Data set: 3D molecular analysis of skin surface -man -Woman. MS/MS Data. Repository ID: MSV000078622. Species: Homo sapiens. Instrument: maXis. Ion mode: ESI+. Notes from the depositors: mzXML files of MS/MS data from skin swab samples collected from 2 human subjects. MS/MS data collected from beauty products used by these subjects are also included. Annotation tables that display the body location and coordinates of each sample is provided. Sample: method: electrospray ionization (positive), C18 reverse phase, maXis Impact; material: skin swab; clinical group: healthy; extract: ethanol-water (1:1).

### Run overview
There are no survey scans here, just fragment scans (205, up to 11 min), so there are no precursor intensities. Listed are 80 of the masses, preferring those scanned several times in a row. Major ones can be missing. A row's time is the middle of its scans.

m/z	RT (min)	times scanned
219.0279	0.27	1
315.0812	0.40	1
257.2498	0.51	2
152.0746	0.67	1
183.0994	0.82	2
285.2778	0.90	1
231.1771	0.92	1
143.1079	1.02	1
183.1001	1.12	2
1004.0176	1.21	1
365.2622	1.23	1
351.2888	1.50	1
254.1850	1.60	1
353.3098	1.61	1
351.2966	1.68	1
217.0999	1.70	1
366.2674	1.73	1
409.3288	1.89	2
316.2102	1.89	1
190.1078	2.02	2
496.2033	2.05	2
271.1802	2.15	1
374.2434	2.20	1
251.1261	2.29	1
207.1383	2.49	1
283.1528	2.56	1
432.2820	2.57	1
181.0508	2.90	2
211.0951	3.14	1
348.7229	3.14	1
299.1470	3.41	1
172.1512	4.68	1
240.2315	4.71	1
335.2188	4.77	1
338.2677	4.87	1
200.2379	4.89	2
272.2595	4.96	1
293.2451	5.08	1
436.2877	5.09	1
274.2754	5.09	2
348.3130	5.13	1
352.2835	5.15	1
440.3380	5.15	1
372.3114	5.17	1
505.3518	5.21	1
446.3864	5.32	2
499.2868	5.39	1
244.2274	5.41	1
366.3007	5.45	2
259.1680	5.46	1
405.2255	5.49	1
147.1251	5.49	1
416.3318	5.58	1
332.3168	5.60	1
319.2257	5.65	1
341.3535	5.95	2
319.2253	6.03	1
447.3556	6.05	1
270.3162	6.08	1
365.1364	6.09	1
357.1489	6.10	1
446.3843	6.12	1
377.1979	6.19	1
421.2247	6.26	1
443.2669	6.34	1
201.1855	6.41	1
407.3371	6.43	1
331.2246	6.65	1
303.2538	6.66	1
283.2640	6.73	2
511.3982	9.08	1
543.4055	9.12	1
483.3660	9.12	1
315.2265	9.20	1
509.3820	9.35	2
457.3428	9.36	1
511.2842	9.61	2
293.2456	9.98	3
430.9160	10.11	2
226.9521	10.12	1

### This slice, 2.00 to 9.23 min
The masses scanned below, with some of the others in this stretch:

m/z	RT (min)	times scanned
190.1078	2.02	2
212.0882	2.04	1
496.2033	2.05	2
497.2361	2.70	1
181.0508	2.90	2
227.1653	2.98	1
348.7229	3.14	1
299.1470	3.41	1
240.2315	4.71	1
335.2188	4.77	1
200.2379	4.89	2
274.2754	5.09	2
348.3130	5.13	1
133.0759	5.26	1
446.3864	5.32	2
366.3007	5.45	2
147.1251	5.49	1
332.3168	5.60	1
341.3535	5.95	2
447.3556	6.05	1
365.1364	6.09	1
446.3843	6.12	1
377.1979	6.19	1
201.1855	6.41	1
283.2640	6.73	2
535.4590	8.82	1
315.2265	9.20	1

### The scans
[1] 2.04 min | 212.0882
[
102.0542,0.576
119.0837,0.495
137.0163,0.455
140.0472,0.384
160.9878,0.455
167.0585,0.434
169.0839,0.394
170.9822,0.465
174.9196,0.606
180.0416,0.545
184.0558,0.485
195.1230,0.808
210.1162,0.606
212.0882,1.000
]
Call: Ion formula probably C8H15NNaO4+. Another ion of the same compound would help confirm this. Some main peaks are unassigned, so the spectrum may be mixed.

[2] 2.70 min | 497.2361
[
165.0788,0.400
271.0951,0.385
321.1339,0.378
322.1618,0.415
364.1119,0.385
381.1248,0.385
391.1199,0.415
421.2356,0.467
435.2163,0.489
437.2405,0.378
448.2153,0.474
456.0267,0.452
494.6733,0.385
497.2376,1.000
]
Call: Ion formula probably C20H42KO11+. Another ion of the same compound would help confirm this. Some main peaks are unassigned, so the spectrum may be mixed.

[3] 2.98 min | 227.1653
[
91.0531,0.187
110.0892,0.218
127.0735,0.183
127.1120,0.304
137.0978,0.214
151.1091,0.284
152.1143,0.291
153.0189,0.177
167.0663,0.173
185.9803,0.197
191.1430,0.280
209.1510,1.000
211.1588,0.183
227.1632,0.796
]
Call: Ion formula probably C13H23O3+. A better scan would help confirm this. Some main peaks are unassigned, so the spectrum may be mixed.

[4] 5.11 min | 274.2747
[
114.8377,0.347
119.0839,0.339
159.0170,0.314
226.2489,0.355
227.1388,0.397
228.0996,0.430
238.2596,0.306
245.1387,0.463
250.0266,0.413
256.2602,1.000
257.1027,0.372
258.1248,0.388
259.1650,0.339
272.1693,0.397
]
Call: Composition C16H36NO2+; not identified further. A better scan would help confirm this. Some main peaks are unassigned, so the spectrum may be mixed.

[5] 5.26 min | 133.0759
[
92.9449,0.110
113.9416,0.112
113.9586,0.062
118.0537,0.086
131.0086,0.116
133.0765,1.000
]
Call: Ion formula probably C8H9N2+.

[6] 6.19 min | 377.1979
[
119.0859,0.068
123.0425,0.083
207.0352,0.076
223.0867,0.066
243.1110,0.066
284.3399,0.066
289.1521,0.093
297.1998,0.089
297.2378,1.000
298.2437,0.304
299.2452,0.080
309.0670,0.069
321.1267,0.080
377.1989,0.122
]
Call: Likely formula C16H34O6S ([M+Na]+, ion C16H34NaO6S+). A better scan would help confirm this. Confidence 0.74.
Ranked candidates for C16H34O6S [M+Na]+:
- 33% 2-(2-dodecoxyethoxy)ethyl hydrogen sulfate, CCCCCCCCCCCCOCCOCCOS(=O)(=O)O
- 67% something else
Assigned peaks:
- 119.0859 C9H11+
- 297.2378 C16H34NaO3+ (SO3 lost)
- 377.1989 C16H34NaO6S+ (precursor)

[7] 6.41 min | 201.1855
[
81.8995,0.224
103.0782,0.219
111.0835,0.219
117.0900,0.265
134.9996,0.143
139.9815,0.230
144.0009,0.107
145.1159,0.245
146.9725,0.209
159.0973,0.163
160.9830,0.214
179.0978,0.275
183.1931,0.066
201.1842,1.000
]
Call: Ion formula probably C12H25O2+. The call may need more than this one scan. Some main peaks are unassigned, so the spectrum may be mixed.

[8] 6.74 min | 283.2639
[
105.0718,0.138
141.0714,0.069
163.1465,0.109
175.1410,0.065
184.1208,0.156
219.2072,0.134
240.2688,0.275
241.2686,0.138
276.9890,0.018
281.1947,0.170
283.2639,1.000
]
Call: Ion formula probably C18H35O2+. A better scan would help confirm this.

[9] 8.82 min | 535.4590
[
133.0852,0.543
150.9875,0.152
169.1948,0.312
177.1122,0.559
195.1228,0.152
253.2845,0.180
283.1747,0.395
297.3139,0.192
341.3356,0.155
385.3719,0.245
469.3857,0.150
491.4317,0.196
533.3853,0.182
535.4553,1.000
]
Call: Ion formula probably C30H63O7+.

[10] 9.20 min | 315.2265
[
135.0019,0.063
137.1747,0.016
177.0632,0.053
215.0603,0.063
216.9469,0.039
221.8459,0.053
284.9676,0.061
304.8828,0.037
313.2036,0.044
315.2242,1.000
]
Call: Ion formula probably C14H32N2NaO4+. Another ion of the same compound would help confirm this.

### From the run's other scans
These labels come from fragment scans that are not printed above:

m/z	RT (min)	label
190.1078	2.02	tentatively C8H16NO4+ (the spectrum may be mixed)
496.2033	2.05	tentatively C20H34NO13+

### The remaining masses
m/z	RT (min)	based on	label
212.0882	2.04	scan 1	tentatively C8H15NNaO4+ (the spectrum may be mixed)
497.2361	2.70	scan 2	tentatively C20H42KO11+ (the spectrum may be mixed)
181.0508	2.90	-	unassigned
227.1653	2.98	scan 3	tentatively C13H23O3+ (the spectrum may be mixed)
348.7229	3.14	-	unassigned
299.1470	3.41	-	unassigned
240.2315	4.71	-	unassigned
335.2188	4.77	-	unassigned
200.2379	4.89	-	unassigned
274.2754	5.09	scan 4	probably C16H36NO2+ (the spectrum may be mixed)
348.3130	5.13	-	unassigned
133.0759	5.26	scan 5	tentatively C8H9N2+
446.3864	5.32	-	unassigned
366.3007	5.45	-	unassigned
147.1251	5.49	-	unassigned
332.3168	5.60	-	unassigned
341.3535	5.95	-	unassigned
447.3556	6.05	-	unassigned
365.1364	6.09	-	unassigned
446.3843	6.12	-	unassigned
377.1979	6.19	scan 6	probably C16H34O6S [M+Na]+
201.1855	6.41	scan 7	tentatively C12H25O2+ (the spectrum may be mixed)
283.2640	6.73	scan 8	tentatively C18H35O2+
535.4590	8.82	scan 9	tentatively C30H63O7+
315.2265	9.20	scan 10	tentatively C14H32N2NaO4+